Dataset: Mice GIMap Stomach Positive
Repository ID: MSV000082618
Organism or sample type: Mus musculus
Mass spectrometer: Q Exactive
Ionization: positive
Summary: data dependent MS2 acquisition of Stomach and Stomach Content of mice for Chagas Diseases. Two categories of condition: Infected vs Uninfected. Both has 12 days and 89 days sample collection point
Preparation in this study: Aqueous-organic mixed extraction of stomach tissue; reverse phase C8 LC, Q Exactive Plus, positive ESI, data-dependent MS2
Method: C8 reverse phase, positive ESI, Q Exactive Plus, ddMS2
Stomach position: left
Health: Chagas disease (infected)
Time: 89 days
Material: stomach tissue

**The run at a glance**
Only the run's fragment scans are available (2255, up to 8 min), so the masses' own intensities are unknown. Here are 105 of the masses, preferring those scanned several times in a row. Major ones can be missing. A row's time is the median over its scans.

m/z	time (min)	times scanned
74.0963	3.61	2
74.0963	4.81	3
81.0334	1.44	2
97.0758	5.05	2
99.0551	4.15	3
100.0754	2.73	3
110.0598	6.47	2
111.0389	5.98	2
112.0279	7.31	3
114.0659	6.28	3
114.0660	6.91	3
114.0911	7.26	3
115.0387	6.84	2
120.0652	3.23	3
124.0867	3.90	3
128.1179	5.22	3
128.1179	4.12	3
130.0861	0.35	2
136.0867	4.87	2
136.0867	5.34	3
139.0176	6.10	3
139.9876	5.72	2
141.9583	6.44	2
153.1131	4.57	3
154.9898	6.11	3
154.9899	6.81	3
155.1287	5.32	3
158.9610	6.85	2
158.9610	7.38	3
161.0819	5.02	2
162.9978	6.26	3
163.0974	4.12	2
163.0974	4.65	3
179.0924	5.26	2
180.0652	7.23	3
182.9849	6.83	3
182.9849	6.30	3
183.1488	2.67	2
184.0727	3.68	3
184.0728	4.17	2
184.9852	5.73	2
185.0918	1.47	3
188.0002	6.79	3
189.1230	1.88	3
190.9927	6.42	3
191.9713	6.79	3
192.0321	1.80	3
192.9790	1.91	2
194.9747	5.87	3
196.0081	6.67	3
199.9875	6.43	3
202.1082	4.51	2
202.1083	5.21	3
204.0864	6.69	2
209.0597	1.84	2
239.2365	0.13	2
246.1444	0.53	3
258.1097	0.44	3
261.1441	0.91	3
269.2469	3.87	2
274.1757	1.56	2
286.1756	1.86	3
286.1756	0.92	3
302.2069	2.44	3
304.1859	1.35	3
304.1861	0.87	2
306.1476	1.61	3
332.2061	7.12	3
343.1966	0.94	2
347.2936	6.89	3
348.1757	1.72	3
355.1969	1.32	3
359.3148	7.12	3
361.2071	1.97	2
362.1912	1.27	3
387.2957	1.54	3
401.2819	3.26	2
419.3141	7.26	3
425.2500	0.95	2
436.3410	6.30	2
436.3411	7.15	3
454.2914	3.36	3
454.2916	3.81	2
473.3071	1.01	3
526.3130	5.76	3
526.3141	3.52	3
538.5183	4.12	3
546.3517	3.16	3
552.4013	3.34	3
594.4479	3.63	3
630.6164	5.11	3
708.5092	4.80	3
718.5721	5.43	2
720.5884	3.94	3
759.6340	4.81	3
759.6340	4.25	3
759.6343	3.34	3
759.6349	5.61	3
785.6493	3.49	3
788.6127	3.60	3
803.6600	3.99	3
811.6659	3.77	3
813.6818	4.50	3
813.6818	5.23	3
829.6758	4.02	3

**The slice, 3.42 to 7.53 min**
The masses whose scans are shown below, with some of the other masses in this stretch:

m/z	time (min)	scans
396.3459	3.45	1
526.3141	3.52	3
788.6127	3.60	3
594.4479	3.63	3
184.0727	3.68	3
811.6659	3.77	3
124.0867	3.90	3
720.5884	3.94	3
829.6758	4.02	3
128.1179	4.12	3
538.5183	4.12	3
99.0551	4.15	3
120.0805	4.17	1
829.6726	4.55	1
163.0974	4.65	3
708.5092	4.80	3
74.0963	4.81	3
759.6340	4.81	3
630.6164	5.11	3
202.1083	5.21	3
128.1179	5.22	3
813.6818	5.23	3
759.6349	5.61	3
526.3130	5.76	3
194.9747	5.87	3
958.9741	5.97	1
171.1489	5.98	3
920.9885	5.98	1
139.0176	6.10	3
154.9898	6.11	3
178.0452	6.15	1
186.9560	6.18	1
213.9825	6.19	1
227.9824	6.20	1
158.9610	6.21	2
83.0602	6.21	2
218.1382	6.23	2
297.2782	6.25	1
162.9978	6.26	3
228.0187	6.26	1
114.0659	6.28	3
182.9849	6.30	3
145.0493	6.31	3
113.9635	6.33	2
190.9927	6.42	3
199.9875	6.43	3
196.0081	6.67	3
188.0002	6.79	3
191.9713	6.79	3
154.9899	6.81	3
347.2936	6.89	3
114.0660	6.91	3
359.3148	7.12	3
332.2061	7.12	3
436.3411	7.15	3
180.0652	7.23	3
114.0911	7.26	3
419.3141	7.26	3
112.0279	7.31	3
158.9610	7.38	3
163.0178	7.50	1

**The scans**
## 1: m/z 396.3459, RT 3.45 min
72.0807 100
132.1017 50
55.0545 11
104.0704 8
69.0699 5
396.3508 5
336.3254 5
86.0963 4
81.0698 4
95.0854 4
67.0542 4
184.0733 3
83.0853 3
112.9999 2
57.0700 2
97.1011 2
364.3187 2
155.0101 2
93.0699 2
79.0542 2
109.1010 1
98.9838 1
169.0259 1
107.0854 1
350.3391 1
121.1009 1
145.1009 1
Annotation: Probably FA 18:1 amide of leucine, C24H45NO3, as [M+H]+. Confidence 0.73.
Peaks: m/z 396.3508 C24H46NO3+ (precursor); m/z 336.3254 C22H42NO+ (C2H4O2 lost); m/z 132.1017 C6H14NO2+; m/z 104.0704 C4H10NO2+; m/z 86.0963 C5H12N+; m/z 81.0698 C6H9+; m/z 72.0807 C4H10N+; m/z 69.0699 C5H9+; m/z 55.0545 C4H7+

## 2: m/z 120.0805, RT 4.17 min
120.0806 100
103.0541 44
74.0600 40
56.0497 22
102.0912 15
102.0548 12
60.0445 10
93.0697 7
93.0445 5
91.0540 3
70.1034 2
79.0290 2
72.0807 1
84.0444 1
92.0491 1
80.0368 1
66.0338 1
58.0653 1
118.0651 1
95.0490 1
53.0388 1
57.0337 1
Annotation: Composition C8H10N+; not identified further. May be an in-source fragment.

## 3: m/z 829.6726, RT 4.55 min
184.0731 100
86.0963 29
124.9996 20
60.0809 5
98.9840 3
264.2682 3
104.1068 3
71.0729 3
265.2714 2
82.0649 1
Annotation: Best ion formula, uncertain: C47H94N2O7P+. Confidence 0.64.
Peaks: m/z 184.0731 C5H15NO4P+; m/z 124.9996 C2H6O4P+; m/z 86.0963 C5H12N+; m/z 60.0809 C3H10N+

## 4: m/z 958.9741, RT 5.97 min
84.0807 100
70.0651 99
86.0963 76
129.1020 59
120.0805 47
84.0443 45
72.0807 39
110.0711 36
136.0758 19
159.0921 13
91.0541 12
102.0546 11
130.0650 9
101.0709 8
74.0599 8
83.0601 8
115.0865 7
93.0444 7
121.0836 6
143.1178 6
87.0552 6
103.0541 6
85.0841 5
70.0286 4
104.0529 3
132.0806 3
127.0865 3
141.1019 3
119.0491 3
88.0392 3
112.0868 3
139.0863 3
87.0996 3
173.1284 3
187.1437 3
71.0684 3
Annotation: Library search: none. No formula scored well. By mass alone: 143.1178 C7H15N2O+, 136.0758 C8H10NO+, 130.0650 C9H8N+, 129.1020 C6H13N2O+, 120.0805 C8H10N+, 115.0865 C5H11N2O+, 110.0711 C5H8N3+, 103.0541 C8H7+, 102.0546 C4H8NO2+, 101.0709 C4H9N2O+, 93.0444 C5H5N2+, 91.0541 C7H7+, 87.0552 C3H7N2O+, 86.0963 C5H12N+, 84.0807 C5H10N+, 84.0443 C4H6NO+, 83.0601 C4H7N2+, 74.0599 C3H8NO+, 72.0807 C4H10N+, 70.0651 C4H8N+.

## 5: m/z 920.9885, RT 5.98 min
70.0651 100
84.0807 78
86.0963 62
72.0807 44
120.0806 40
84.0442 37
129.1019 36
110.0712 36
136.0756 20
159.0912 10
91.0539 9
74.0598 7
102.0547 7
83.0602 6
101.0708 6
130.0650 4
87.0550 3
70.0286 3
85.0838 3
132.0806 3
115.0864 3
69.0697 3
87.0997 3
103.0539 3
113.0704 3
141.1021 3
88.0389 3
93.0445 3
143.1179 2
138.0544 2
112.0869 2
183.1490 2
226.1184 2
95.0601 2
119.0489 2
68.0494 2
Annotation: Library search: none. No formula scored well. By mass alone: 159.0912 C10H11N2+, 136.0756 C8H10NO+, 129.1019 C6H13N2O+, 120.0806 C8H10N+, 110.0712 C5H8N3+, 102.0547 C4H8NO2+, 101.0708 C4H9N2O+, 91.0539 C7H7+, 86.0963 C5H12N+, 84.0807 C5H10N+, 84.0442 C4H6NO+, 83.0602 C4H7N2+, 74.0598 C3H8NO+, 72.0807 C4H10N+, 70.0651 C4H8N+.

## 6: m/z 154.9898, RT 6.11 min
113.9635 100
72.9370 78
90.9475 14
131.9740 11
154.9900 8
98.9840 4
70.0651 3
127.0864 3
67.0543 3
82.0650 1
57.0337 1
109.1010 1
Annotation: Likely inorganic or metal-containing ion. Confidence 0.80.

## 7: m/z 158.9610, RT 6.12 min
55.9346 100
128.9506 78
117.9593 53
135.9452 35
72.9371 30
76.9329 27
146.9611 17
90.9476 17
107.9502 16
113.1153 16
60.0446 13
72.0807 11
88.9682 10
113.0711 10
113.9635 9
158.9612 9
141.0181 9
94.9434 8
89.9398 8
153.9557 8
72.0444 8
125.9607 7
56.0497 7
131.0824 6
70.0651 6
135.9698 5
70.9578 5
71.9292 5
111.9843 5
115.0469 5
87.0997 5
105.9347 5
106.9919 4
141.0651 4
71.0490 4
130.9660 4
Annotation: Probably not a sample metabolite as such: iron adduct ion, FeC3H5NO3+. Confidence 0.97.

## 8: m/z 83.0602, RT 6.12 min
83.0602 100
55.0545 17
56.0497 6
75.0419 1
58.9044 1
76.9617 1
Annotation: Composition C4H7N2+; not identified further.

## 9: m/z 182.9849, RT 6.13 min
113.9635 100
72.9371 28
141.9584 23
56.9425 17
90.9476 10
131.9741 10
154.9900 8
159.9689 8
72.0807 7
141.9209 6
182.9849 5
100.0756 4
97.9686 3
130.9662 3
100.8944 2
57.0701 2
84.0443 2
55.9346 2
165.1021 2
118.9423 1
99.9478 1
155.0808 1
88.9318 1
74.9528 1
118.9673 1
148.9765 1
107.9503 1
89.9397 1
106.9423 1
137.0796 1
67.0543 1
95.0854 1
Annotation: Likely inorganic or metal-containing ion. Confidence 0.80.

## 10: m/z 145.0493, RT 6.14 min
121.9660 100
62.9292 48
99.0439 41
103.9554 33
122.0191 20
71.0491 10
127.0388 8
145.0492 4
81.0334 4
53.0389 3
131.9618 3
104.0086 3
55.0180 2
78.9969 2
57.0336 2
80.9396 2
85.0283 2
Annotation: Composition C6H9O4+; not identified further. Some main peaks are unassigned, so the spectrum may be mixed.

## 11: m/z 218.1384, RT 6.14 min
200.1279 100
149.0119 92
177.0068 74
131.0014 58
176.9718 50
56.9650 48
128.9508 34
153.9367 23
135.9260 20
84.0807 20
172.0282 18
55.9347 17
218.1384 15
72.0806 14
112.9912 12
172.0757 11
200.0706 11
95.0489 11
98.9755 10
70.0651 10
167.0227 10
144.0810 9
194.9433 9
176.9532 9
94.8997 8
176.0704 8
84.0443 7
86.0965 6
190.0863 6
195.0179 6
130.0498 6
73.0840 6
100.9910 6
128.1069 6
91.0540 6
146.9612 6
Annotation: Composition C10H20NO4+; not identified further. A better scan would help confirm this. Some main peaks are unassigned, so the spectrum may be mixed.

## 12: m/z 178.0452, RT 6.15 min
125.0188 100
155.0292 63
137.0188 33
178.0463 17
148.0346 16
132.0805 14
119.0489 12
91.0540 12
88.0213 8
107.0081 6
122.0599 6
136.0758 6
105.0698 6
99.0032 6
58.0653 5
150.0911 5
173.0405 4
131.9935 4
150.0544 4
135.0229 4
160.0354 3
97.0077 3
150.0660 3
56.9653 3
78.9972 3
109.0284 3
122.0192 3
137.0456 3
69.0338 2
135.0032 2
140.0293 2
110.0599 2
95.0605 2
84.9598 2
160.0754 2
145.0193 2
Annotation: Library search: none. No formula scored well. Losses from the precursor: CH2O to 148.0346. By mass alone: 105.0698 C8H9+.

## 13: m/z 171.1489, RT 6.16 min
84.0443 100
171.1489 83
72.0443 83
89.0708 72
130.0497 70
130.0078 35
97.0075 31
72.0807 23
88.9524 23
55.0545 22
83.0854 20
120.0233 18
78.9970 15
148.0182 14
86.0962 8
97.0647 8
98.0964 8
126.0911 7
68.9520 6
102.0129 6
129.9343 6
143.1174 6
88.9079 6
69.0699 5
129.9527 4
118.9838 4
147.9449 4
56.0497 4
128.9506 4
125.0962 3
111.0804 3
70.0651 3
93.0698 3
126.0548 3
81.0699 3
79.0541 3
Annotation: Likely formula C9H18N2O ([M+H]+, ion C9H19N2O+). Confidence 0.85.
Ranked candidates for C9H18N2O [M+H]+: 0.39 3-Cyclohexyl-1,1-dimethylurea, CN(C)C(=O)NC1CCCCC1; 0.61 something else
Peaks: m/z 171.1489 C9H19N2O+ (precursor); m/z 143.1174 C7H15N2O+ (C2H4 lost); m/z 126.0911 C7H12NO+ (C2H7N lost); m/z 98.0964 C6H12N+ (C3H7NO lost); m/z 97.0647 C6H9O+ (C3H10N2 lost); m/z 89.0708 C3H9N2O+ (C6H10 lost); m/z 86.0962 C5H12N+ (C4H7NO lost); m/z 84.0443 C4H6NO+ (C5H13N lost); m/z 83.0854 C6H11+ (C3H8N2O lost); m/z 72.0807 C4H10N+ (C5H9NO lost); m/z 72.0443 C3H6NO+ (C6H13N lost); m/z 69.0699 C5H9+; m/z 55.0545 C4H7+

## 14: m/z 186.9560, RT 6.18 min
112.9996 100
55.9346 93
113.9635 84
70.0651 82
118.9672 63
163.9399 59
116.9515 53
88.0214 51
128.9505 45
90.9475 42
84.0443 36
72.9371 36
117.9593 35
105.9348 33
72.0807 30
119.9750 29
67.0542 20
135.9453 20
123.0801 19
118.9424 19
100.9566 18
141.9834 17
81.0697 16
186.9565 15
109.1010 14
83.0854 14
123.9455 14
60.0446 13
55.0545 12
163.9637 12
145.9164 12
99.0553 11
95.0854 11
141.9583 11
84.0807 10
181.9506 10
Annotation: Likely inorganic or metal-containing ion. Confidence 0.80.

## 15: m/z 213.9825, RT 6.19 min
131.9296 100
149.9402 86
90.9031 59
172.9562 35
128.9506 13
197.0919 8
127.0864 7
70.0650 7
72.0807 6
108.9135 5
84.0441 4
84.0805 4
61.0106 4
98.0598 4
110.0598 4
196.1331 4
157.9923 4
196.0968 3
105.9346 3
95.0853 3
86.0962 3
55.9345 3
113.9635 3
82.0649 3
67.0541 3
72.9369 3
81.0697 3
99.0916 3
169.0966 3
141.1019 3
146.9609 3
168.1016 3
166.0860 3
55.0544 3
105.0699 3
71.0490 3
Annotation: Likely inorganic or metal-containing ion. Confidence 0.80.

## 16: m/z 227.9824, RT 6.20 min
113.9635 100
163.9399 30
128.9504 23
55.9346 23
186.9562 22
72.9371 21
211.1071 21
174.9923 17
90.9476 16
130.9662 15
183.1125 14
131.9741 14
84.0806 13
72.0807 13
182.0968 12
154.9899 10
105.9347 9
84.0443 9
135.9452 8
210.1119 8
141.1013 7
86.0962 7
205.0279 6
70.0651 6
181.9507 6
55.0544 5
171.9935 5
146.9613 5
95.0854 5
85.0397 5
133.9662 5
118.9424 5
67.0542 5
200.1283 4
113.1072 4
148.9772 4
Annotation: Likely inorganic or metal-containing ion. Confidence 0.80.

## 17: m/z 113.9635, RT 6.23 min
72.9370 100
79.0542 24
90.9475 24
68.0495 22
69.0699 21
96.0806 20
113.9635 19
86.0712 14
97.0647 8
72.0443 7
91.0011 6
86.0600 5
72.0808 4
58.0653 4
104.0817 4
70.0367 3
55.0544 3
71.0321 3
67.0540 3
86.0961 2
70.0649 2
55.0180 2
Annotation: Probably not a sample metabolite as such: iron adduct ion, FeC2H4NO+. Confidence 0.97.

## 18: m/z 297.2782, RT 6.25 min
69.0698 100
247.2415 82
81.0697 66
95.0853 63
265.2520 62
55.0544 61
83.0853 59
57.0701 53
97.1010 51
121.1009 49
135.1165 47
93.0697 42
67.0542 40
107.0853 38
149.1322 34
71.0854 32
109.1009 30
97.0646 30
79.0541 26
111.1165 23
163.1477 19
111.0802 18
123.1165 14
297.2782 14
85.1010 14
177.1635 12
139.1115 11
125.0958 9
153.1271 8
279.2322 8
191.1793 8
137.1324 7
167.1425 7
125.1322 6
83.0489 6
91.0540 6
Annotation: Tentatively the lipid FA 18:1 methyl ester (C19H36O2, [M+H]+). Confidence 0.65.
Peaks: m/z 297.2782 C19H37O2+ (precursor); m/z 265.2520 C18H33O+ (CH4O lost); m/z 247.2415 C18H31+; m/z 167.1425 C11H19O+; m/z 163.1477 C12H19+; m/z 153.1271 C10H17O+; m/z 149.1322 C11H17+; m/z 139.1115 C9H15O+; m/z 137.1324 C10H17+; m/z 135.1165 C10H15+; m/z 125.1322 C9H17+; m/z 125.0958 C8H13O+; m/z 123.1165 C9H15+; m/z 121.1009 C9H13+; m/z 111.1165 C8H15+; m/z 111.0802 C7H11O+; m/z 109.1009 C8H13+; m/z 107.0853 C8H11+; m/z 97.1010 C7H13+; m/z 97.0646 C6H9O+; m/z 95.0853 C7H11+; m/z 93.0697 C7H9+; m/z 91.0540 C7H7+; m/z 85.1010 C6H13+; m/z 83.0853 C6H11+; m/z 83.0489 C5H7O+; m/z 81.0697 C6H9+; m/z 79.0541 C6H7+; m/z 71.0854 C5H11+; m/z 69.0698 C5H9+; m/z 67.0542 C5H7+; m/z 57.0701 C4H9+; m/z 55.0544 C4H7+

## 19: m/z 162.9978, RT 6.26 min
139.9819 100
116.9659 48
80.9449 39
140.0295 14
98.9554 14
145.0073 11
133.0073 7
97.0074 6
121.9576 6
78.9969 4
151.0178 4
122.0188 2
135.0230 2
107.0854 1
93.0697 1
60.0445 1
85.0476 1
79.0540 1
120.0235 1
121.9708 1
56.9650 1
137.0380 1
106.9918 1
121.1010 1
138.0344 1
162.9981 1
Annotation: Likely inorganic or metal-containing ion. A better scan would help confirm this. Confidence 0.78.

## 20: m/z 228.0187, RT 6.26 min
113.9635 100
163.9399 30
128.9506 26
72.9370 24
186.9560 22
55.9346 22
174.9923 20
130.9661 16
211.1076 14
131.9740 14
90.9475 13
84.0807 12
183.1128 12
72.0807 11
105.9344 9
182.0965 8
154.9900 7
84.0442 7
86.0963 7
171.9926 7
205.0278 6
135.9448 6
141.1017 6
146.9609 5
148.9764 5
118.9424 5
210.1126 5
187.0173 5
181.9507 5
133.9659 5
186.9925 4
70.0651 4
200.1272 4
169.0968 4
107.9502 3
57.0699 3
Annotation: Likely inorganic or metal-containing ion. Confidence 0.80.

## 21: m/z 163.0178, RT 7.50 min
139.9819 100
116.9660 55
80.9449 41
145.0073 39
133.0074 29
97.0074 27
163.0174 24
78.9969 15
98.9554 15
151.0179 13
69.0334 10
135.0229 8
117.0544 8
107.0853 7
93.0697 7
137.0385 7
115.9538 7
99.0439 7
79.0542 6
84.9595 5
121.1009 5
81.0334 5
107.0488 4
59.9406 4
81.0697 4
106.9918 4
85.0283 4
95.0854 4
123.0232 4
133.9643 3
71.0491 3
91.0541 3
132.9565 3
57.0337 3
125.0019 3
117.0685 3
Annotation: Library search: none. No formula scored well. Losses from the precursor: H2O to 145.0073, CH2O to 133.0074. By mass alone: 69.0334 C4H5O+.

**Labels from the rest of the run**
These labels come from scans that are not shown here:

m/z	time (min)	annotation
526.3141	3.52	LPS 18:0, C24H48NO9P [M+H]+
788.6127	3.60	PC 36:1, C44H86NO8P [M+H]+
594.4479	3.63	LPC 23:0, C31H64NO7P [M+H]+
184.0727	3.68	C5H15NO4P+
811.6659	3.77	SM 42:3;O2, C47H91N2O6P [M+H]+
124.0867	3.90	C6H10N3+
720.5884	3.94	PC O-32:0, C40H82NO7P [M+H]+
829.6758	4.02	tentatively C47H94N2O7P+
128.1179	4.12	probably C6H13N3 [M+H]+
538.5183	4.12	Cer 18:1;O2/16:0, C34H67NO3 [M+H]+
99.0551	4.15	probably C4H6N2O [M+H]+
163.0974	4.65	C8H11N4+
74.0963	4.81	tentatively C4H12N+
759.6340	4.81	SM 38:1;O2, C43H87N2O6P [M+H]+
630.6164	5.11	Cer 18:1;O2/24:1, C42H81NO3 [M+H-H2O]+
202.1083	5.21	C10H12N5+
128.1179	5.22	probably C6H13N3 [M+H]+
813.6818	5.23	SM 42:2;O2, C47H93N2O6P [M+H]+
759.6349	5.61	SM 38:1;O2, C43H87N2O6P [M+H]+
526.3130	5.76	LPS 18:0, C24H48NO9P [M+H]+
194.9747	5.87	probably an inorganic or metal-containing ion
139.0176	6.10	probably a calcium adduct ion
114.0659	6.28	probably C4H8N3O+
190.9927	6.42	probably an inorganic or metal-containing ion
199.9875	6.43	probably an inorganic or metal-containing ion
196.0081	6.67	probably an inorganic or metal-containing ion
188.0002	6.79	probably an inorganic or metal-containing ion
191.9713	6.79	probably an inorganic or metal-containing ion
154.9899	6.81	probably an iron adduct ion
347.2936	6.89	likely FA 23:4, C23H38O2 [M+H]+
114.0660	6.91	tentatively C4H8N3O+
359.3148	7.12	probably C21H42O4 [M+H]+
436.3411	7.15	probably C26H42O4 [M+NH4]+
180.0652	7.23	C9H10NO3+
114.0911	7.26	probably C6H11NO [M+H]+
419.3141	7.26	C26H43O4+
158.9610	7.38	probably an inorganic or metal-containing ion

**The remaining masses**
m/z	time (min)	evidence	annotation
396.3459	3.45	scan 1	likely FA 18:1 amide of leucine, C24H45NO3 [M+H]+
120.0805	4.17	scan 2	probably C8H10N+
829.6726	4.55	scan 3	tentatively C47H94N2O7P+
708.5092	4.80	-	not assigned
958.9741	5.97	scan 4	not assigned
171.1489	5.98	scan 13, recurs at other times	probably C9H18N2O [M+H]+ (perhaps background, or a peak's tail)
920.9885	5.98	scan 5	not assigned
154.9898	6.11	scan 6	probably an inorganic or metal-containing ion
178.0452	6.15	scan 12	not assigned
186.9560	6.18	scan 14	probably an inorganic or metal-containing ion
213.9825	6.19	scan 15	probably an inorganic or metal-containing ion
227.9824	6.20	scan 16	probably an inorganic or metal-containing ion
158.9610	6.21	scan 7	probably an iron adduct ion
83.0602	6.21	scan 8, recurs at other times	probably C4H7N2+ (perhaps background, or a peak's tail)
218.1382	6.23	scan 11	probably C10H20NO4+ (the spectrum may be mixed)
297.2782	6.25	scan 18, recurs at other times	tentatively FA 18:1 methyl ester, C19H36O2 [M+H]+ (perhaps background, or a peak's tail)
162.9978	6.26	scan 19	probably an inorganic or metal-containing ion
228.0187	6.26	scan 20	probably an inorganic or metal-containing ion
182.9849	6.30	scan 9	probably an inorganic or metal-containing ion
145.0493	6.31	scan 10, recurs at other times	probably C6H9O4+ (the spectrum may be mixed) (perhaps background, or a peak's tail)
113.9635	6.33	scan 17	probably an iron adduct ion
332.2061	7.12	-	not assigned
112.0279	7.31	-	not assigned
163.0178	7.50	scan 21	not assigned